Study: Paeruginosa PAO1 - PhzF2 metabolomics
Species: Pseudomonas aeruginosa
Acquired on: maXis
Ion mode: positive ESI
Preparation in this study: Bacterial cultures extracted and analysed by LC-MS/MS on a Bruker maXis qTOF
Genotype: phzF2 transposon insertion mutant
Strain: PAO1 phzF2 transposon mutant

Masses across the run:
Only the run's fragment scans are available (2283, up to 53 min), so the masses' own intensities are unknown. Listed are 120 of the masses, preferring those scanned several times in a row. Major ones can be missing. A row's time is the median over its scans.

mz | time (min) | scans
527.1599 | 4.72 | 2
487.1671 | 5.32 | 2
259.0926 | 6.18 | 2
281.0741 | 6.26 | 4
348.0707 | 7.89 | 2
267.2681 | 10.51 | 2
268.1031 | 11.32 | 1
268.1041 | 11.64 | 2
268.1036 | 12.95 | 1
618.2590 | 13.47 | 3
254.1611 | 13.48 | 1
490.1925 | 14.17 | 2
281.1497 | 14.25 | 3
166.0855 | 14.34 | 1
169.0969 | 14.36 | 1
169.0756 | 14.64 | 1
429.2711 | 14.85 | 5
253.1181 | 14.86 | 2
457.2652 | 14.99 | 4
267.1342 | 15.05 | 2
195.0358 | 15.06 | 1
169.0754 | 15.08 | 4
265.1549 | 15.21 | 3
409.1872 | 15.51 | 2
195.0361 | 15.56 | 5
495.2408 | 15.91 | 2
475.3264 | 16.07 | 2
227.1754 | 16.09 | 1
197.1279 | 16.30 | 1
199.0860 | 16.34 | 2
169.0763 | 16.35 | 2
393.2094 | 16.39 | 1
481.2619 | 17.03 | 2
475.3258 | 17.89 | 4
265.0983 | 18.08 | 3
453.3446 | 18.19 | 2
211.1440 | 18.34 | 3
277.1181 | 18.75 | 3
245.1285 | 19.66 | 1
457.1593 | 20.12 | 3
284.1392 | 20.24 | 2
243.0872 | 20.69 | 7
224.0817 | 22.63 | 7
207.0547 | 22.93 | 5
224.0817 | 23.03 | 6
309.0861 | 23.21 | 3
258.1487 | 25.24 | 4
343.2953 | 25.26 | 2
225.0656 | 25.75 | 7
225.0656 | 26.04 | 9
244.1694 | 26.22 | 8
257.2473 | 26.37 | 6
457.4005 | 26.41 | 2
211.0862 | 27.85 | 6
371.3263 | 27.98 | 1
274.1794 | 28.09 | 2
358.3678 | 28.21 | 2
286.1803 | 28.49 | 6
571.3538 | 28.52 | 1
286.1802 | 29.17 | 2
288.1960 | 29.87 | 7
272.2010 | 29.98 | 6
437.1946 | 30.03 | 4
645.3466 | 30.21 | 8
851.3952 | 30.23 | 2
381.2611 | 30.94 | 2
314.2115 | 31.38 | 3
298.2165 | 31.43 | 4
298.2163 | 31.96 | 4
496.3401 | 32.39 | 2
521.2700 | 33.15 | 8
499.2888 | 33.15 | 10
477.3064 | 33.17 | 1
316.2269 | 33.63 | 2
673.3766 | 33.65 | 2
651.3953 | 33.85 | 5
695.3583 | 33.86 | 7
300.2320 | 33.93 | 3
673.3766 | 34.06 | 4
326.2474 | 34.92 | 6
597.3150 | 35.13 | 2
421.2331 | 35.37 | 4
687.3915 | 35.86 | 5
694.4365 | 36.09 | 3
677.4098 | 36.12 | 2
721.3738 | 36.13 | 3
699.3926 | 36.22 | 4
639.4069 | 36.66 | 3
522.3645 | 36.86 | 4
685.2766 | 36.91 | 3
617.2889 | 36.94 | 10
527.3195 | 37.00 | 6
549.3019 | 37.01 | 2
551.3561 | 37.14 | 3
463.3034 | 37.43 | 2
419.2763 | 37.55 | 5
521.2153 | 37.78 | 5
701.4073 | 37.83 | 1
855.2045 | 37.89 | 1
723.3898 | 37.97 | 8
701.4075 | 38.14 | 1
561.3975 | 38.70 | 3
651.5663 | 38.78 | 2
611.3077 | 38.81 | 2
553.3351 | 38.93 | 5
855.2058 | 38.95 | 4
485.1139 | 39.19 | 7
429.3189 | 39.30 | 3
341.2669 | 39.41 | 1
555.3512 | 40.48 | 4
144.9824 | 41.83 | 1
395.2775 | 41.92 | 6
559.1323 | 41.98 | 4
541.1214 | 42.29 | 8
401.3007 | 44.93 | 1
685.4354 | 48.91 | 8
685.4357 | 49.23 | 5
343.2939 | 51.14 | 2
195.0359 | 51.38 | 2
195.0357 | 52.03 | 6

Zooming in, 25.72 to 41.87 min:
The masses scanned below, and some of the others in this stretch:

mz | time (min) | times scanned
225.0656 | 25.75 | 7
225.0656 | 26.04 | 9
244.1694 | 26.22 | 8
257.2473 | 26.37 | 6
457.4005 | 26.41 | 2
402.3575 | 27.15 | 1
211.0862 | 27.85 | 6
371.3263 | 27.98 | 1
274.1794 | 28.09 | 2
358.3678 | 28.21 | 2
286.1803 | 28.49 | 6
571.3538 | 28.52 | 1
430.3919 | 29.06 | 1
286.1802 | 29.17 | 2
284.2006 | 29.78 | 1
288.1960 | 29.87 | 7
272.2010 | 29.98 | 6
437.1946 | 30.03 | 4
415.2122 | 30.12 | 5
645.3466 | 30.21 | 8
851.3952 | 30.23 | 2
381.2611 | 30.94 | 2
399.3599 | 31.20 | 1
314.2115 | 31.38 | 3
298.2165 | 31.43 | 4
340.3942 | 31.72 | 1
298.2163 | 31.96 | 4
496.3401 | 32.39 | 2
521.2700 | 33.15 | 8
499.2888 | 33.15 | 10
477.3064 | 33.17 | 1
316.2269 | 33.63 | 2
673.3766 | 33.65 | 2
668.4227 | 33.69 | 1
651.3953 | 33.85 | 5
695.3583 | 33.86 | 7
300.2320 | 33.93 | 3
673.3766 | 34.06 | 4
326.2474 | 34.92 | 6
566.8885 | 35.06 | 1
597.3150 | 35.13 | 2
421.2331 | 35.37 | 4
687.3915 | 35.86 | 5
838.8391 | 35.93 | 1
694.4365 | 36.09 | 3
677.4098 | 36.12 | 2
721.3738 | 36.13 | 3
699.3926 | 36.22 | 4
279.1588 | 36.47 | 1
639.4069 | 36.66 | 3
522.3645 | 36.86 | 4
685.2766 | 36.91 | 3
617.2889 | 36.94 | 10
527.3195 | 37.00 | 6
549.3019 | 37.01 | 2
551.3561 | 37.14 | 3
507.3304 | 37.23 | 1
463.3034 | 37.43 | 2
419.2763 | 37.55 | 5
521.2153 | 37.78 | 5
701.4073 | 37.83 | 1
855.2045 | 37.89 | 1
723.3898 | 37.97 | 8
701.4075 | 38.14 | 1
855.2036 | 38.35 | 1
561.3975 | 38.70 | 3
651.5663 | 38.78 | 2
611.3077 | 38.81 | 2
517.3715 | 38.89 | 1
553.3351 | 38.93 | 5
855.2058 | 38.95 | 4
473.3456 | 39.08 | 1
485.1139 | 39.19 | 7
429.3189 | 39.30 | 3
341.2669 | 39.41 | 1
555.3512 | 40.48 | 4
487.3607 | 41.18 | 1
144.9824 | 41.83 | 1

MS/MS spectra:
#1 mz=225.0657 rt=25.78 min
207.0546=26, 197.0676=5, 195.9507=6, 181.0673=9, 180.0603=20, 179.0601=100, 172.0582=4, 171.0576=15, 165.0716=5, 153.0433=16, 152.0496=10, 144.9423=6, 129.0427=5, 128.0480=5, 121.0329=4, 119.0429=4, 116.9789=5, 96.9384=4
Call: Tentatively phenazine-1-carboxylic acid, O=C(O)c1cccc2nc3ccccc3nc12 (C13H8N2O2, [M+H]+). This scan alone may not settle the call. (p = 0.52).
Candidates for C13H8N2O2 [M+H]+, with the chance of each:
- phenazine-1-carboxylic acid, O=C(O)c1cccc2nc3ccccc3nc12 0.52
- other 0.48
Fragment ions:
- 207.0546: C13H7N2O+ loss of H2O
- 179.0601: C12H7N2+ loss of CH2O2
- 152.0496: C11H6N+ loss of C2H3NO2
- 128.0480: C9H6N+ loss of C4H3NO2

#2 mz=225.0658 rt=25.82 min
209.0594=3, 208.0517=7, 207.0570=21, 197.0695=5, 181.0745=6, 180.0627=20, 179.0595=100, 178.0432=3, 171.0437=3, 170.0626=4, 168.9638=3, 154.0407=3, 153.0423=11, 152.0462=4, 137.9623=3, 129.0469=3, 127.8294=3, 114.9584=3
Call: Likely phenazine-1-carboxylic acid, O=C(O)c1cccc2nc3ccccc3nc12 (C13H8N2O2, [M+H]+). This scan alone may not settle the call. (p = 0.90).
Candidates for C13H8N2O2 [M+H]+, with the chance of each:
- phenazine-1-carboxylic acid, O=C(O)c1cccc2nc3ccccc3nc12 0.90
- other 0.10
Fragment ions:
- 207.0570: C13H7N2O+ loss of H2O
- 197.0695: C12H9N2O+ loss of CO
- 181.0745: C12H9N2+ loss of CO2
- 179.0595: C12H7N2+ loss of CH2O2

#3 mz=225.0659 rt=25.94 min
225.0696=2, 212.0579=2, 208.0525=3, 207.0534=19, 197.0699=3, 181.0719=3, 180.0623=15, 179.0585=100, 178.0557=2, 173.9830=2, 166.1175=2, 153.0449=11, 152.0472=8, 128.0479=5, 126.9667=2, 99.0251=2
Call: The ion is C13H9N2O2+. This scan alone may not settle the call.

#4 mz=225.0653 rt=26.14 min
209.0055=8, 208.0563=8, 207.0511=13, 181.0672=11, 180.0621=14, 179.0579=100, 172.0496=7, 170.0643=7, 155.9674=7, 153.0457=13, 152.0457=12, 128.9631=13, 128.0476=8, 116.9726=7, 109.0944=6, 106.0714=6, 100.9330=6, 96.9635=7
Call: Tentative composition C13H9N2O2+. This scan alone may not settle the call.

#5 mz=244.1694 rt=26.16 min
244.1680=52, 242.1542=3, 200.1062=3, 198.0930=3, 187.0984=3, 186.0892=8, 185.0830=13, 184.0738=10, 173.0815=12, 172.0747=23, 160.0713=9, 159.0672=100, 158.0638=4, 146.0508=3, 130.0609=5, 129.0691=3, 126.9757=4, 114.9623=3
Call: Likely formula C16H21NO ([M+H]+, ion C16H22NO+). (p = 0.84). Class: Quinolines and derivatives. This scan alone may not settle the call.
Candidates for C16H21NO [M+H]+, with the chance of each:
- HHQ, CCCCCCCc1cc(=O)c2ccccc2[nH]1 0.11
- other 0.89
Fragment ions:
- 244.1680: precursor
- 172.0747: C11H10NO+ loss of C5H12

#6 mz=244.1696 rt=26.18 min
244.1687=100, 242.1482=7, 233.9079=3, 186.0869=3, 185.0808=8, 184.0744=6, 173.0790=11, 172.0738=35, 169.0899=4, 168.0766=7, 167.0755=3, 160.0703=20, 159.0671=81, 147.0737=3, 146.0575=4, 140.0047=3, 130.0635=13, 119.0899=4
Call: Likely formula C16H21NO ([M+H]+, ion C16H22NO+). This scan alone may not settle the call. (p = 0.84).
Candidates for C16H21NO [M+H]+, with the chance of each:
- HHQ, CCCCCCCc1cc(=O)c2ccccc2[nH]1 0.11
- other 0.89

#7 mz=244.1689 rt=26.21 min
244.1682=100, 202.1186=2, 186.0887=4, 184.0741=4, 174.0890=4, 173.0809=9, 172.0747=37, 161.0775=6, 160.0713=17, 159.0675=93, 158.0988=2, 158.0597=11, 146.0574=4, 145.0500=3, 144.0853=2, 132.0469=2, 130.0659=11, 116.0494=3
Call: Likely formula C16H21NO ([M+H]+, ion C16H22NO+). This scan alone may not settle the call. (p = 0.83).
Candidates for C16H21NO [M+H]+, with the chance of each:
- HHQ, CCCCCCCc1cc(=O)c2ccccc2[nH]1 0.11
- other 0.89
Fragment ions:
- 244.1682: precursor
- 172.0747: C11H10NO+ loss of C5H12
- 158.0597: C10H8NO+ loss of C6H14
- 130.0659: C9H8N+ loss of C7H14O

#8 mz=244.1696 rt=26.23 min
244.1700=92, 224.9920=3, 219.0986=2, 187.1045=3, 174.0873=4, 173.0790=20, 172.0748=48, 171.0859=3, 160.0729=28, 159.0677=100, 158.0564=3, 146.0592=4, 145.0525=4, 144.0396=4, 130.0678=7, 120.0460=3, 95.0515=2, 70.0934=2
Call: Likely formula C16H21NO ([M+H]+, ion C16H22NO+). (p = 0.83). Class: Quinolines and derivatives. This scan alone may not settle the call.
Candidates for C16H21NO [M+H]+, with the chance of each:
- HHQ, CCCCCCCc1cc(=O)c2ccccc2[nH]1 0.11
- other 0.89
Fragment ions:
- 244.1700: precursor
- 172.0748: C11H10NO+ loss of C5H12

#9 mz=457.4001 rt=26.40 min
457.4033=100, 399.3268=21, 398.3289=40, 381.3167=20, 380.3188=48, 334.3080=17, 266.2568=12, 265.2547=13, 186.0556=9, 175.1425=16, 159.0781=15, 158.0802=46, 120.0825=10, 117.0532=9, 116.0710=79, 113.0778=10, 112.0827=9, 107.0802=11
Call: Candidate ion formulas, none certain: C26H53N2O4+, score 0.08. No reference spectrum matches.

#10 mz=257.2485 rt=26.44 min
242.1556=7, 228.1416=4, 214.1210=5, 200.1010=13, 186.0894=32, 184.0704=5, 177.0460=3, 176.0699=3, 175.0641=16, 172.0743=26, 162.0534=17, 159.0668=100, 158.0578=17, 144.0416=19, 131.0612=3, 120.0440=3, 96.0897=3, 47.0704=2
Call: Tentative composition C16H33O2+. This spectrum alone may not be enough to confirm it. Much of the strong signal is not assigned to this ion.

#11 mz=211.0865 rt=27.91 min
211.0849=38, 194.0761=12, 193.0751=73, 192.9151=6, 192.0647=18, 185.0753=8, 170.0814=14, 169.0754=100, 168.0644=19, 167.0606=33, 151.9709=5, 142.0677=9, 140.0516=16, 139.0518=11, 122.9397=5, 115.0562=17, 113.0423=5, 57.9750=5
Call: Tentative composition C13H11N2O+. This scan alone may not settle the call. (p = 0.66).
Fragment ions:
- 211.0849: precursor
- 193.0751: C13H9N2+ loss of H2O
- 169.0754: C11H9N2+ loss of C2H2O
- 167.0606: C11H7N2+ loss of C2H4O

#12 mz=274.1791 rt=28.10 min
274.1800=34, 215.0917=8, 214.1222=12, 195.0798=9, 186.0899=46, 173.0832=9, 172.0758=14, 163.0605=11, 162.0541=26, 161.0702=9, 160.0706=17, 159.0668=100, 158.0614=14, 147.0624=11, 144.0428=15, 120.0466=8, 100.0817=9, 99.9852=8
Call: Tentative composition C17H24NO2+. This scan alone may not settle the call. (p = 0.63).
Candidates for C17H23NO2 [M+H]+, with the chance of each:
- 2-(8-hydroxyoctyl)-1H-quinolin-4-one, O=c1cc(CCCCCCCCO)[nH]c2ccccc12 0.17
- other 0.83
Fragment ions:
- 274.1800: precursor
- 214.1222: C14H16NO+ loss of C3H8O
- 186.0899: C12H12NO+ loss of C5H12O
- 172.0758: C11H10NO+ loss of C6H14O
- 162.0541: C9H8NO2+ loss of C8H16
- 158.0614: C10H8NO+ loss of C7H16O

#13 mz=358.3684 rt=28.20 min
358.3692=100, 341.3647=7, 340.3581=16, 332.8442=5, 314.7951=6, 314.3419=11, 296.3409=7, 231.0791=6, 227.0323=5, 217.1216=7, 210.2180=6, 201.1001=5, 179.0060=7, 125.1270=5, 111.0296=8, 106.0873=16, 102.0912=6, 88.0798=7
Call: Tentative composition C22H48NO2+.

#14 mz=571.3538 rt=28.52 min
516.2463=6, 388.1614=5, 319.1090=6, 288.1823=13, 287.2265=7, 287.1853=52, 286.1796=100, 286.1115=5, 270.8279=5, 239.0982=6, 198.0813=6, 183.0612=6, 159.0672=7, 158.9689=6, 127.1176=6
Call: Tentative composition C36H47N2O4+. This ion alone may not settle the call. (p = 0.68).
Fragment ions:
- 319.1090: C19H15N2O3+
- 286.1796: C18H24NO2+

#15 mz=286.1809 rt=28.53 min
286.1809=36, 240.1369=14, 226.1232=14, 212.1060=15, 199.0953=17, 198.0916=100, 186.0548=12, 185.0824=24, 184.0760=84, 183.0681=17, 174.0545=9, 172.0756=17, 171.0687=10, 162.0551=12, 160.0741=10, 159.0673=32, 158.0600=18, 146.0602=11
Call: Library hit: c1cccc2c(O)c(C)c(CC=CCCCCC)[n+]([O-])c12; C18H23NO2; [M+H]+. Stereochemistry is not determined.
Fragment ions:
- 286.1809: precursor
- 240.1369: C16H18NO+ loss of C2H6O
- 226.1232: C15H16NO+ loss of C3H8O
- 212.1060: C14H14NO+ loss of C4H10O
- 198.0916: C13H12NO+ loss of C5H12O
- 186.0548: C11H8NO2+ loss of C7H16
- 184.0760: C12H10NO+ loss of C6H14O
- 174.0545: C10H8NO2+ loss of C8H16
- 172.0756: C11H10NO+ loss of C7H14O
- 162.0551: C9H8NO2+ loss of C9H16
- 158.0600: C10H8NO+ loss of C8H16O
- 146.0602: C9H8NO+ loss of C9H16O

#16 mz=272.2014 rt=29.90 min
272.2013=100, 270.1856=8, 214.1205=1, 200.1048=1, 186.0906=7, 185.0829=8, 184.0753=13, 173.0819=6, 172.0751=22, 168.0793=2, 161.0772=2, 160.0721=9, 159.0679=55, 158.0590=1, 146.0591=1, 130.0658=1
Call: Tentatively 2-Nonylquinolin-4(1h)-One, CCCCCCCCCc1cc(=O)c2ccccc2[nH]1 (C18H25NO, [M+H]+). (p = 0.65).
Candidates for C18H25NO [M+H]+, with the chance of each:
- 2-Nonylquinolin-4(1h)-One, CCCCCCCCCc1cc(=O)c2ccccc2[nH]1 0.65
- 3-methyl-2-octyl-1H-quinolin-4-one, CCCCCCCCc1[nH]c2ccccc2c(=O)c1C 0.04
- other 0.31
Fragment ions:
- 272.2013: precursor
- 186.0906: C12H12NO+ loss of C6H14
- 172.0751: C11H10NO+ loss of C7H16

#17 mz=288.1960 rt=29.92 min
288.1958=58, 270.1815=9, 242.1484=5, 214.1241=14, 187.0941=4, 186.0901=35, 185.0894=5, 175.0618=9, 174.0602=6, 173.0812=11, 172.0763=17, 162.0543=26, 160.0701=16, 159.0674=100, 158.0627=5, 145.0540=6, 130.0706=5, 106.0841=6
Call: Candidate ion formulas, none certain: C18H26NO2+, score 0.91. Top candidate: [M+H]+ of C18H25NO2. Assuming C18H26NO2+: assigned ions: 214.1241 C14H16NO+, 186.0901 C12H12NO+, 172.0763 C11H10NO+, 162.0543 C9H8NO2+. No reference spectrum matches.

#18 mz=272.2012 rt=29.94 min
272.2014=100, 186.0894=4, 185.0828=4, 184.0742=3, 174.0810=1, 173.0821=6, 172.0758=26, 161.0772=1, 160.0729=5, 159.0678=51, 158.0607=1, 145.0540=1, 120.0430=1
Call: Tentatively 2-Nonylquinolin-4(1h)-One, CCCCCCCCCc1cc(=O)c2ccccc2[nH]1 (C18H25NO, [M+H]+). (p = 0.64). Class: Quinolines and derivatives.
Candidates for C18H25NO [M+H]+, with the chance of each:
- 2-Nonylquinolin-4(1h)-One, CCCCCCCCCc1cc(=O)c2ccccc2[nH]1 0.64
- 3-methyl-2-octyl-1H-quinolin-4-one, CCCCCCCCc1[nH]c2ccccc2c(=O)c1C 0.04
- other 0.32
Fragment ions:
- 272.2014: precursor
- 172.0758: C11H10NO+ loss of C7H16

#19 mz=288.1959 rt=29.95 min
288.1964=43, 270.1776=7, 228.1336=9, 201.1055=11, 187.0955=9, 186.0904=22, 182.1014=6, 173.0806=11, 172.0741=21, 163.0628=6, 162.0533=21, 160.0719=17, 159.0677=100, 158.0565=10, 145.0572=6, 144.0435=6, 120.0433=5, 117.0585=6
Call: Candidate ion formulas, none certain: C18H26NO2+, score 0.46. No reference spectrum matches.

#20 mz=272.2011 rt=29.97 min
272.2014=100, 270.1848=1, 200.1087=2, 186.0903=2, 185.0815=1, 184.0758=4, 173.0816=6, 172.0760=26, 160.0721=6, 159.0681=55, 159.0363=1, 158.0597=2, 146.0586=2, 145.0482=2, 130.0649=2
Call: Tentatively 2-Nonylquinolin-4(1h)-One, CCCCCCCCCc1cc(=O)c2ccccc2[nH]1 (C18H25NO, [M+H]+). (p = 0.63). Class: Quinolines and derivatives.
Candidates for C18H25NO [M+H]+, with the chance of each:
- 2-Nonylquinolin-4(1h)-One, CCCCCCCCCc1cc(=O)c2ccccc2[nH]1 0.63
- 3-methyl-2-octyl-1H-quinolin-4-one, CCCCCCCCc1[nH]c2ccccc2c(=O)c1C 0.04
- other 0.33
Fragment ions:
- 272.2014: precursor
- 172.0760: C11H10NO+ loss of C7H16

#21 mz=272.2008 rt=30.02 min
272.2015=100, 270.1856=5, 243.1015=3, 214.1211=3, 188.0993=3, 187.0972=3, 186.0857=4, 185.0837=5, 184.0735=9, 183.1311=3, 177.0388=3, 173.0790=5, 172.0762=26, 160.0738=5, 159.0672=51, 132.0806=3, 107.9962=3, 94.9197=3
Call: Tentatively 2-Nonylquinolin-4(1h)-One, CCCCCCCCCc1cc(=O)c2ccccc2[nH]1 (C18H25NO, [M+H]+). This scan alone may not settle the call. (p = 0.65).
Candidates for C18H25NO [M+H]+, with the chance of each:
- 2-Nonylquinolin-4(1h)-One, CCCCCCCCCc1cc(=O)c2ccccc2[nH]1 0.65
- other 0.35
Fragment ions:
- 272.2015: precursor
- 214.1211: C14H16NO+ loss of C4H10
- 172.0762: C11H10NO+ loss of C7H16
- 132.0806: C9H10N+ loss of C9H16O

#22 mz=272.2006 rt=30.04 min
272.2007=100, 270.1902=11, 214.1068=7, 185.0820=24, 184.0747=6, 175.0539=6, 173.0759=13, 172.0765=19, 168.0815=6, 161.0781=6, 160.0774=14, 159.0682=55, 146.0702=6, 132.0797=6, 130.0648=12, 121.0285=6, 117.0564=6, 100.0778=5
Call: Tentatively 2-Nonylquinolin-4(1h)-One, CCCCCCCCCc1cc(=O)c2ccccc2[nH]1 (C18H25NO, [M+H]+). (p = 0.60). Class: Quinolines and derivatives. This scan alone may not settle the call.
Candidates for C18H25NO [M+H]+, with the chance of each:
- 2-Nonylquinolin-4(1h)-One, CCCCCCCCCc1cc(=O)c2ccccc2[nH]1 0.60
- 3-methyl-2-octyl-1H-quinolin-4-one, CCCCCCCCc1[nH]c2ccccc2c(=O)c1C 0.04
- other 0.36
Fragment ions:
- 272.2007: precursor
- 172.0765: C11H10NO+ loss of C7H16
- 160.0774: C10H10NO+ loss of C8H16
- 132.0797: C9H10N+ loss of C9H16O
- 130.0648: C9H8N+ loss of C9H18O

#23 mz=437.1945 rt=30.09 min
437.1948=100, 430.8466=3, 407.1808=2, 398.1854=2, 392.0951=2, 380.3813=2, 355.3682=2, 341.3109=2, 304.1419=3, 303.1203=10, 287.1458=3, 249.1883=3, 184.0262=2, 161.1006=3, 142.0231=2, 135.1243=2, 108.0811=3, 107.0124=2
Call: Losses from the precursor: CH2O to 407.1808. Formula: undetermined. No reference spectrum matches.

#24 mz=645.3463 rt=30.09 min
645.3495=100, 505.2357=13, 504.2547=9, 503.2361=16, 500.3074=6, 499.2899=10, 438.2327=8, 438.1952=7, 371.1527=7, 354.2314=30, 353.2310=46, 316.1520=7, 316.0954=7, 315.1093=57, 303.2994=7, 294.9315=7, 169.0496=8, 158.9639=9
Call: Likely formula C30H54O13 ([M+Na]+, ion C30H54NaO13+). This scan alone may not settle the call. (p = 0.75).
Candidates for C30H54O13 [M+Na]+, with the chance of each:
- CCCCCCCC(CC(=O)O)OC(=O)CC(CCCCC)OC1OC(C)C(O)C(O)C1OC1OC(C)C(O)C(O)C1O 0.28
- CCCCCCCC(CC(=O)OC(CCCCC)CC(=O)O)OC1OC(C)C(O)C(O)C1OC1OC(C)C(O)C(O)C1O 0.03
- other 0.69
Fragment ions:
- 645.3495: precursor
- 371.1527: C14H27O11+
- 315.1093: C14H19O8+
- 169.0496: C8H9O4+

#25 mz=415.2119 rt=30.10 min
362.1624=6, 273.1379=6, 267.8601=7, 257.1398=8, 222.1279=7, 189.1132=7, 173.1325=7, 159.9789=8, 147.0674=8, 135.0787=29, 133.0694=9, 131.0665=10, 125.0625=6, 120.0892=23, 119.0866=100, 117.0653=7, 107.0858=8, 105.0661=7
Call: Formula: undetermined. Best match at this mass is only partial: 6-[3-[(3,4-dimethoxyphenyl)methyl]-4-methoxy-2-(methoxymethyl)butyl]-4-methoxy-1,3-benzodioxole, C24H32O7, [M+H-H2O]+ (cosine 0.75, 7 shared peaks).

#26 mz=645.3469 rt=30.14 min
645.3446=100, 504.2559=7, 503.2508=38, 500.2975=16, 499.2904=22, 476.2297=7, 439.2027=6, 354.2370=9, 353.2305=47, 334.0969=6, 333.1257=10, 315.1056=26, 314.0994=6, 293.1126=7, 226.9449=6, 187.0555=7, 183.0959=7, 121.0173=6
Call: Likely formula C30H54O13 ([M+Na]+, ion C30H54NaO13+). This scan alone may not settle the call. (p = 0.75).
Candidates for C30H54O13 [M+Na]+, with the chance of each:
- CCCCCCCC(CC(=O)O)OC(=O)CC(CCCCC)OC1OC(C)C(O)C(O)C1OC1OC(C)C(O)C(O)C1O 0.28
- CCCCCCCC(CC(=O)OC(CCCCC)CC(=O)O)OC1OC(C)C(O)C(O)C1OC1OC(C)C(O)C(O)C1O 0.03
- other 0.69

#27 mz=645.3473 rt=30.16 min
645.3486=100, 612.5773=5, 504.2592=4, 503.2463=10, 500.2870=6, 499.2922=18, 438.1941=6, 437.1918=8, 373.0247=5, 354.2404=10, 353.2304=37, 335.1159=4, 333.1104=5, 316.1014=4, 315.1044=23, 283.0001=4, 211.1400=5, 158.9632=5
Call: Likely formula C30H54O13 ([M+Na]+, ion C30H54NaO13+). This scan alone may not settle the call. (p = 0.75).
Candidates for C30H54O13 [M+Na]+, with the chance of each:
- CCCCCCCC(CC(=O)O)OC(=O)CC(CCCCC)OC1OC(C)C(O)C(O)C1OC1OC(C)C(O)C(O)C1O 0.28
- CCCCCCCC(CC(=O)OC(CCCCC)CC(=O)O)OC1OC(C)C(O)C(O)C1OC1OC(C)C(O)C(O)C1O 0.03
- other 0.69

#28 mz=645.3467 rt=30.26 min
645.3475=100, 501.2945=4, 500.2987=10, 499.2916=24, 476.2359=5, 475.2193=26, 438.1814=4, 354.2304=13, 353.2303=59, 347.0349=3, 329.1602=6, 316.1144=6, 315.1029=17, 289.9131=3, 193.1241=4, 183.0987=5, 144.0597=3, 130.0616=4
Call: Likely formula C30H54O13 ([M+Na]+, ion C30H54NaO13+). (p = 0.75).
Candidates for C30H54O13 [M+Na]+, with the chance of each:
- CCCCCCCC(CC(=O)O)OC(=O)CC(CCCCC)OC1OC(C)C(O)C(O)C1OC1OC(C)C(O)C(O)C1O 0.39
- CCCCCCCC(CC(=O)OC(CCCCC)CC(=O)O)OC1OC(C)C(O)C(O)C1OC1OC(C)C(O)C(O)C1O 0.05
- other 0.56
Fragment ions:
- 645.3475: precursor
- 193.1241: C12H17O2+
- 183.0987: C8H16NaO3+

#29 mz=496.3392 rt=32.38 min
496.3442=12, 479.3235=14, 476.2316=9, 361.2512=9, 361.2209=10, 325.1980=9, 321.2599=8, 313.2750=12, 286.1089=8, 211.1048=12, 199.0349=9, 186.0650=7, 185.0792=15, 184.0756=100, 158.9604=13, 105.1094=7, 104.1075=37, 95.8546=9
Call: Tentative composition C24H51NO7P+. (p = 0.59). Class: Glycerophospholipids.
Fragment ions:
- 496.3442: precursor
- 361.2512: C19H38O4P+ loss of C5H13NO3
- 313.2750: C19H37O3+ loss of C5H14NO4P
- 199.0349: C5H12O6P+
- 184.0756: C12H10NO+
- 104.1075: C5H14NO+

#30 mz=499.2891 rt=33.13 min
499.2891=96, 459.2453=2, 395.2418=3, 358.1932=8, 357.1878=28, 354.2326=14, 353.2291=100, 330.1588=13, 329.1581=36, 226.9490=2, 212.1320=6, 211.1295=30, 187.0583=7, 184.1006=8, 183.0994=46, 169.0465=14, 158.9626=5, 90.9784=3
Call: Tentatively CCCCCCCC(CC(=O)O)OC(=O)CC(CCCCC)OC1OC(C)C(O)C(O)C1O or a related isomer (C24H44O9, [M+Na]+). (p = 0.52). Class: Fatty Acyls.
Candidates for C24H44O9 [M+Na]+, with the chance of each:
- CCCCCCCC(CC(=O)O)OC(=O)CC(CCCCC)OC1OC(C)C(O)C(O)C1O 0.14
- CCCCCCCC(CC(=O)OC(CCCCC)CC(=O)O)OC1OC(C)C(O)C(O)C1O (in silico) 0.05
- other 0.81
Fragment ions:
- 499.2891: precursor
- 353.2291: C18H34NaO5+ loss of C6H10O4
- 211.1295: C10H20NaO3+
- 187.0583: C6H12NaO5+
- 183.0994: C8H16NaO3+
- 169.0465: C6H10NaO4+

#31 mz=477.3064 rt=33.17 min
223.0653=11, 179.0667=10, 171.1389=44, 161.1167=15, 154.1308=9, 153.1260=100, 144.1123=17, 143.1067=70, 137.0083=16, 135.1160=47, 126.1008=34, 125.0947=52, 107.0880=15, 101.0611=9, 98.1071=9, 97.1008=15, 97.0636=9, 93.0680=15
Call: Elutes with scan 30, and the two masses fit one molecule, C24H44O9, as [M+Na]+ there and [M+H]+ here. The ion is then C24H45O9+.
Candidates for C24H44O9 [M+H]+, with the chance of each:
- CCCCCCCC(CC(=O)O)OC(=O)CC(CCCCC)OC1OC(C)C(O)C(O)C1O 0.18
- CCCCCCCC(CC(=O)OC(CCCCC)CC(=O)O)OC1OC(C)C(O)C(O)C1O (in silico) 0.07
- other 0.75
Fragment ions:
- 171.1389: C10H19O2+
- 161.1167: C8H17O3+
- 153.1260: C10H17O+
- 143.1067: C8H15O2+
- 137.0083: C3H5O6+
- 135.1160: C10H15+
- 125.0947: C8H13O+
- 101.0611: C5H9O2+
- 97.1008: C7H13+
- 97.0636: C6H9O+

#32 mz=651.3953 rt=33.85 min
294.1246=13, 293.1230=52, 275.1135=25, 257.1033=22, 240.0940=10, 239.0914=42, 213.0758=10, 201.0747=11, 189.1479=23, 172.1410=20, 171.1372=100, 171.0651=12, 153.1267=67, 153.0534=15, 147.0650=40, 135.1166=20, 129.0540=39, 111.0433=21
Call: Likely formula C32H58O13 ([M+H]+, ion C32H59O13+). (p = 1.00). Class: Fatty Acyls.
Candidates for C32H58O13 [M+H]+, with the chance of each:
- Rha-Rha-C10-C10, CCCCCCCC(CC(=O)O)OC(=O)CC(CCCCCCC)OC1OC(C)C(O)C(O)C1OC1OC(C)C(O)C(O)C1O 0.49
- CCCCCCCC(CC(=O)O)OC(=O)CC(CCCCCCC)OC1OC(C)C(O)C(OC2OC(C)C(O)C(O)C2O)C1O 0.08
- other 0.43
Fragment ions:
- 293.1230: C12H21O8+
- 275.1135: C12H19O7+
- 257.1033: C12H17O6+
- 239.0914: C12H15O5+
- 213.0758: C10H13O5+
- 201.0747: C9H13O5+
- 189.1479: C10H21O3+
- 171.1372: C10H19O2+
- 171.0651: C8H11O4+
- 153.1267: C10H17O+
- 153.0534: C8H9O3+
- 147.0650: C6H11O4+
- 135.1166: C10H15+
- 129.0540: C6H9O3+
- 111.0433: C6H7O2+

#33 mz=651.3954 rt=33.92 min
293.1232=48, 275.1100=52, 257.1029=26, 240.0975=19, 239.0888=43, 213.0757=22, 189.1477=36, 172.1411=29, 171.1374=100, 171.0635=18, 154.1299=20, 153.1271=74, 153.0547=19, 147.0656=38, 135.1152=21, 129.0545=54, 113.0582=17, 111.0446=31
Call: Likely formula C32H58O13 ([M+H]+, ion C32H59O13+). (p = 0.97). Class: Fatty Acyls.
Candidates for C32H58O13 [M+H]+, with the chance of each:
- Rha-Rha-C10-C10, CCCCCCCC(CC(=O)O)OC(=O)CC(CCCCCCC)OC1OC(C)C(O)C(O)C1OC1OC(C)C(O)C(O)C1O 0.49
- CCCCCCCC(CC(=O)O)OC(=O)CC(CCCCCCC)OC1OC(C)C(O)C(OC2OC(C)C(O)C(O)C2O)C1O 0.08
- other 0.43
Fragment ions:
- 293.1232: C12H21O8+
- 275.1100: C12H19O7+
- 257.1029: C12H17O6+
- 213.0757: C10H13O5+
- 189.1477: C10H21O3+
- 171.1374: C10H19O2+
- 153.1271: C10H17O+
- 153.0547: C8H9O3+
- 147.0656: C6H11O4+
- 129.0545: C6H9O3+
- 111.0446: C6H7O2+

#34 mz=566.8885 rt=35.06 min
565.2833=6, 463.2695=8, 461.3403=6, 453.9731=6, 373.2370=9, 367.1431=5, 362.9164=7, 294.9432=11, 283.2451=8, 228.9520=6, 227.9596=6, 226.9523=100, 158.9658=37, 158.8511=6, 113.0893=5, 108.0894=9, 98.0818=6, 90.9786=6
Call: Likely salt cluster ion. (p = 0.80)

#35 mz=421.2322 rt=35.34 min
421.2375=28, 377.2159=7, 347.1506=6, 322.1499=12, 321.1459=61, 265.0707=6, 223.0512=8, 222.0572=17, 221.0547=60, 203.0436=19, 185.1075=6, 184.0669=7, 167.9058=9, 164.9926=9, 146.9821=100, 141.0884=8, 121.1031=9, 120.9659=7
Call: C18H39O7P, [M+Na]+: Tri(butoxyethyl)phosphate or an isomer (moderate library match). CCCCOCCOP(=O)(OCCOCCCC)OCCOCCCC.
Fragment ions:
- 421.2375: precursor
- 321.1459: C12H27NaO6P+ loss of C6H12O
- 221.0547: C6H15NaO5P+
- 203.0436: C6H13NaO4P+
- 146.9821: C2H5NaO4P+
- 141.0884: C6H14NaO2+

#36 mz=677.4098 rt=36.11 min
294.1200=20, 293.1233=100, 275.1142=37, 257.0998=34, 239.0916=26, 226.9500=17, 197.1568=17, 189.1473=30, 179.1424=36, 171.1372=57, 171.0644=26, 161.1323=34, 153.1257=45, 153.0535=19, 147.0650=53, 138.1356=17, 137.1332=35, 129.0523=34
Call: Likely formula C34H60O13 ([M+H]+, ion C34H61O13+). (p = 0.78).
Candidates for C34H60O13 [M+H]+, with the chance of each:
- CCCCCCCC=CC(CC(=O)O)OC(=O)CC(CCCCCCC)OC1OC(C)C(O)C(O)C1OC1OC(C)C(O)C(O)C1O (in silico) 0.10
- CCCCCC=CCCC(CC(=O)OC(CCCCCCC)CC(=O)O)OC1OC(C)C(O)C(O)C1OC1OC(C)C(O)C(O)C1O 0.03
- other 0.87
Fragment ions:
- 293.1233: C12H21O8+
- 275.1142: C12H19O7+
- 257.0998: C12H17O6+
- 239.0916: C12H15O5+
- 189.1473: C10H21O3+
- 179.1424: C12H19O+
- 171.1372: C10H19O2+
- 171.0644: C8H11O4+
- 161.1323: C12H17+
- 153.0535: C8H9O3+
- 147.0650: C6H11O4+
- 137.1332: C10H17+

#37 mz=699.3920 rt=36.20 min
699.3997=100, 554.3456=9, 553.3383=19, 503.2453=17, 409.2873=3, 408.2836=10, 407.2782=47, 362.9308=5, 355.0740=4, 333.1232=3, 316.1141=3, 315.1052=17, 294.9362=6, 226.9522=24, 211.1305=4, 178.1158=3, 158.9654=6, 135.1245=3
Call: Likely formula C34H60O13 ([M+Na]+, ion C34H60NaO13+). (p = 0.89). Class: Fatty Acyls.
Candidates for C34H60O13 [M+Na]+, with the chance of each:
- CCCCCCCC=CC(CC(=O)O)OC(=O)CC(CCCCCCC)OC1OC(C)C(O)C(O)C1OC1OC(C)C(O)C(O)C1O (in silico) 0.19
- other 0.81
Fragment ions:
- 699.3997: precursor
- 211.1305: C10H20NaO3+

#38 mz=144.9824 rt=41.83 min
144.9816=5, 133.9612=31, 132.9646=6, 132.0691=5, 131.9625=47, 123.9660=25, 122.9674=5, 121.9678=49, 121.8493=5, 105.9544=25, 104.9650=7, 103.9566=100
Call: Likely inorganic or metal-containing ion. (p = 0.80)

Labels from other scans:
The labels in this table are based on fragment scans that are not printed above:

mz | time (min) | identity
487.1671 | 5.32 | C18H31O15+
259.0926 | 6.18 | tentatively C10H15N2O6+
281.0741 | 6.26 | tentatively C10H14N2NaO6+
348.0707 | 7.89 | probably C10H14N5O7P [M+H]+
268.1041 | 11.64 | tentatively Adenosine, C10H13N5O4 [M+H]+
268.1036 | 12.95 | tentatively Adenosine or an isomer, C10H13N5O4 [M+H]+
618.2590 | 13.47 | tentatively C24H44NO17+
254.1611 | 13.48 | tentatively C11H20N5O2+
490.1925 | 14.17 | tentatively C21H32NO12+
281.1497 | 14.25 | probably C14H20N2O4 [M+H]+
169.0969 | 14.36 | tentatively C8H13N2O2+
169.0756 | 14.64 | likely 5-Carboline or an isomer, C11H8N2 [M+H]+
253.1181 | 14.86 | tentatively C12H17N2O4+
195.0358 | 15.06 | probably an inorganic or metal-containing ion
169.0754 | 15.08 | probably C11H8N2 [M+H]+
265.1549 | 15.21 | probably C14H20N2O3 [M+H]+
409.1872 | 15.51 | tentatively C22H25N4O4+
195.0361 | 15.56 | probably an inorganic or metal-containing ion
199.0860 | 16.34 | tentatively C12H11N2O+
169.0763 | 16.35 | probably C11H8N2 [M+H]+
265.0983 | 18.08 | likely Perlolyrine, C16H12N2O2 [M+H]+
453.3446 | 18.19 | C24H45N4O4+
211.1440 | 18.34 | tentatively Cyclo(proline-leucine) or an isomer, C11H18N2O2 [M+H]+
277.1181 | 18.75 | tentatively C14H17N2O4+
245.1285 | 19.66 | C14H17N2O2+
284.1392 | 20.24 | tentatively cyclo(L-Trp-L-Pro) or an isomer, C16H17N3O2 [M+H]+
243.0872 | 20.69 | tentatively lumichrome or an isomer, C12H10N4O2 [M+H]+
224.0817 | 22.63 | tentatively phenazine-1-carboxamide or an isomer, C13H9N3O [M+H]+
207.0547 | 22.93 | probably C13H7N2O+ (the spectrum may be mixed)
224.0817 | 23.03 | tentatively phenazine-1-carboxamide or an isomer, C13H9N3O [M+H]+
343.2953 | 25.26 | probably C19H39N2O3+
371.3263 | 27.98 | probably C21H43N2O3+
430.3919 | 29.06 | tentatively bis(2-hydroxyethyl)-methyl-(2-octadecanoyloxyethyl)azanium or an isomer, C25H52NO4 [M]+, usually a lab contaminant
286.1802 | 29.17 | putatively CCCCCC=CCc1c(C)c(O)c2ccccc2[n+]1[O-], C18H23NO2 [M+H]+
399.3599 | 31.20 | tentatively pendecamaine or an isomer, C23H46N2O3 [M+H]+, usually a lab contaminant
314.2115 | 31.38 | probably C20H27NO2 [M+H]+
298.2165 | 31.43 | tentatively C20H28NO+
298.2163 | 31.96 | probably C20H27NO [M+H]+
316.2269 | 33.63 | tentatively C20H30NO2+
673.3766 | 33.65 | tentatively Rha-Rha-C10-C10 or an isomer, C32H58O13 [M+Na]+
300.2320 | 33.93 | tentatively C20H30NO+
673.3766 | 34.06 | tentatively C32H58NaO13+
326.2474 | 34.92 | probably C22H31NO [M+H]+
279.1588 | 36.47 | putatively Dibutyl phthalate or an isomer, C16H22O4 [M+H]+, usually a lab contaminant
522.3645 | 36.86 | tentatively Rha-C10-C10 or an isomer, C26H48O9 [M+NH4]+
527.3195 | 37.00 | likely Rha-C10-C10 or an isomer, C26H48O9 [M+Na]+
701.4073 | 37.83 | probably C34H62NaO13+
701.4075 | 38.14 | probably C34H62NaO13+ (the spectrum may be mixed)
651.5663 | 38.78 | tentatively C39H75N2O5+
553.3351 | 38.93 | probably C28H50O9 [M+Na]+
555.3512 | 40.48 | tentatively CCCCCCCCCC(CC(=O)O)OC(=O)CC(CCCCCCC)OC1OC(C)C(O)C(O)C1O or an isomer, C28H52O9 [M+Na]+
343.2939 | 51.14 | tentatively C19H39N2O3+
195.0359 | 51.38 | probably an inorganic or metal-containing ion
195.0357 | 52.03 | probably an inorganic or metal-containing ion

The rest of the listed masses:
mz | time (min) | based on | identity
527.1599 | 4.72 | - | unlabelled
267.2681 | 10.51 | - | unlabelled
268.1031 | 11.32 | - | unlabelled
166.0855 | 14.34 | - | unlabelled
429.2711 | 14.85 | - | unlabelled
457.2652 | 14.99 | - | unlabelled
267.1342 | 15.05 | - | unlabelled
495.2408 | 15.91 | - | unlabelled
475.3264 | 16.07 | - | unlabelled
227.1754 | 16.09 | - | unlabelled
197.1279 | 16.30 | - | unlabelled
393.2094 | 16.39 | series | probably an ethoxylated polymer, in a series with steps of C2H4O
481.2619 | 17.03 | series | probably an ethoxylated polymer, in a series with steps of C2H4O
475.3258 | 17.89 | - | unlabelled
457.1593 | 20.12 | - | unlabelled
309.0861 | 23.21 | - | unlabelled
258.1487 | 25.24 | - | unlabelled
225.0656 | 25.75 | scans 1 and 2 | likely phenazine-1-carboxylic acid, C13H8N2O2 [M+H]+
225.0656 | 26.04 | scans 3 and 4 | probably C13H9N2O2+
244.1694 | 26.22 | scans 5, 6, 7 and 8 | probably C16H21NO [M+H]+
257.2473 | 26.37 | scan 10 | tentatively C16H33O2+ (the spectrum may be mixed)
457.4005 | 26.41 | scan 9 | unlabelled
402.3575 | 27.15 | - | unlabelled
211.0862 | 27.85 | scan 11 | tentatively C13H11N2O+
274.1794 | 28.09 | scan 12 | tentatively C17H24NO2+
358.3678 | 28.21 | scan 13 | tentatively C22H48NO2+
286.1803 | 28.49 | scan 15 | putatively CCCCCC=CCc1c(C)c(O)c2ccccc2[n+]1[O-], C18H23NO2 [M+H]+
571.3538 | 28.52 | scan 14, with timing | probably [2M+H]+ of the molecule that gives 286.1803 (putatively CCCCCC=CCc1c(C)c(O)c2ccccc2[n+]1[O-])
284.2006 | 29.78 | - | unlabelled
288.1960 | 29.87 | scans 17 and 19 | unlabelled
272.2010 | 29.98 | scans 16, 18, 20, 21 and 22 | tentatively 2-Nonylquinolin-4(1h)-One, C18H25NO [M+H]+
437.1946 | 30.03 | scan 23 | unlabelled
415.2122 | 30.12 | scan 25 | unlabelled
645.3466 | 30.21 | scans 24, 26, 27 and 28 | probably C30H54O13 [M+Na]+
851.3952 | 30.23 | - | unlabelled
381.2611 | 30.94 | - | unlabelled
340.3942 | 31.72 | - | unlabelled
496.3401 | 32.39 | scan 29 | tentatively C24H51NO7P+
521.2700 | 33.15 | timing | probably [M+2Na-H]+ of the molecule that gives 499.2888 (C24H44O9)
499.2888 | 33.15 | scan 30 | tentatively CCCCCCCC(CC(=O)O)OC(=O)CC(CCCCC)OC1OC(C)C(O)C(O)C1O or an isomer, C24H44O9 [M+Na]+
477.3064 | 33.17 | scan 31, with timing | probably [M+H]+ of the molecule that gives 499.2888 (C24H44O9)
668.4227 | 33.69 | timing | probably [M+NH4]+ of the molecule that gives 673.3766 (tentatively Rha-Rha-C10-C10 or an isomer)
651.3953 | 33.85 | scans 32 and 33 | probably C32H58O13 [M+H]+
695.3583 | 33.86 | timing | probably [M+2Na-H]+ of the molecule that gives 651.3953 (C32H58O13)
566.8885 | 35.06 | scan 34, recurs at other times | probably a salt cluster ion (perhaps background, or a peak's tail)
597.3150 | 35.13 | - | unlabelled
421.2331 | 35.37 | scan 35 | tentatively Tri(butoxyethyl)phosphate or an isomer, C18H39O7P [M+Na]+, usually a lab contaminant
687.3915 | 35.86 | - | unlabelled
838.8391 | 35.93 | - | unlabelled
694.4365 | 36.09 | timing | probably [M+NH4]+ of the molecule that gives 677.4098 (C34H60O13)
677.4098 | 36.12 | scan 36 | probably C34H60O13 [M+H]+
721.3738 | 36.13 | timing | probably [M+2Na-H]+ of the molecule that gives 677.4098 (C34H60O13)
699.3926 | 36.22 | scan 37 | probably C34H60O13 [M+Na]+
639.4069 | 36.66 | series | probably an ethoxylated polymer, in a series with steps of C2H4O
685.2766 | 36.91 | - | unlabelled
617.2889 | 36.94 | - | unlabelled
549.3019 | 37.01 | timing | probably [M+2Na-H]+ of the molecule that gives 527.3195 (likely Rha-C10-C10 or an isomer)
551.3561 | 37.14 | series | probably an ethoxylated polymer, in a series with steps of C2H4O
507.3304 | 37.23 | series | probably an ethoxylated polymer, in a series with steps of C2H4O
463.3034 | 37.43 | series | probably an ethoxylated polymer, in a series with steps of C2H4O
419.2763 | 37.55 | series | probably an ethoxylated polymer, in a series with steps of C2H4O
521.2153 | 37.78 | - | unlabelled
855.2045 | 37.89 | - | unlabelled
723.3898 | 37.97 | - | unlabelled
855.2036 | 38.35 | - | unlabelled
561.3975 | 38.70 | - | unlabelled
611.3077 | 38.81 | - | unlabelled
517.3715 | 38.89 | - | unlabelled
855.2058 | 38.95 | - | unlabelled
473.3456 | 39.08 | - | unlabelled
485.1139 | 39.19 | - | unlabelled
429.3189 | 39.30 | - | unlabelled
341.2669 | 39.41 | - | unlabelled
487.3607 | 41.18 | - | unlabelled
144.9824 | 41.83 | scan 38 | probably an inorganic or metal-containing ion
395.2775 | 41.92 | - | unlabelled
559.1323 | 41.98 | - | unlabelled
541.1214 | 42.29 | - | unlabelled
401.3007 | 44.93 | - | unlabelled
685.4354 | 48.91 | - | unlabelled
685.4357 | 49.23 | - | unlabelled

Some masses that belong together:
- At 28.49 min, 2 masses probably come from one molecule, putatively CCCCCC=CCc1c(C)c(O)c2ccccc2[n+]1[O-] (C18H23NO2): 286.1803 [M+H]+ and 571.3538 [2M+H]+.
- At 33.15 min, 3 masses probably come from one molecule, tentatively CCCCCCCC(CC(=O)O)OC(=O)CC(CCCCC)OC1OC(C)C(O)C(O)C1O or an isomer (C24H44O9): 499.2888 [M+Na]+, 477.3064 [M+H]+ and 521.2700 [M+2Na-H]+.
- At 33.65 min, 2 masses probably come from one molecule, tentatively Rha-Rha-C10-C10 or an isomer (C32H58O13): 673.3766 [M+Na]+ and 668.4227 [M+NH4]+.
- At 33.85 min, 2 masses probably come from one molecule, C32H58O13: 651.3953 [M+H]+ and 695.3583 [M+2Na-H]+.
- At 36.12 min, 3 masses probably come from one molecule, C34H60O13: 677.4098 [M+H]+, 694.4365 [M+NH4]+ and 721.3738 [M+2Na-H]+.
- At 37.00 min, 2 masses probably come from one molecule, likely Rha-C10-C10 or an isomer (C26H48O9): 527.3195 [M+Na]+ and 549.3019 [M+2Na-H]+.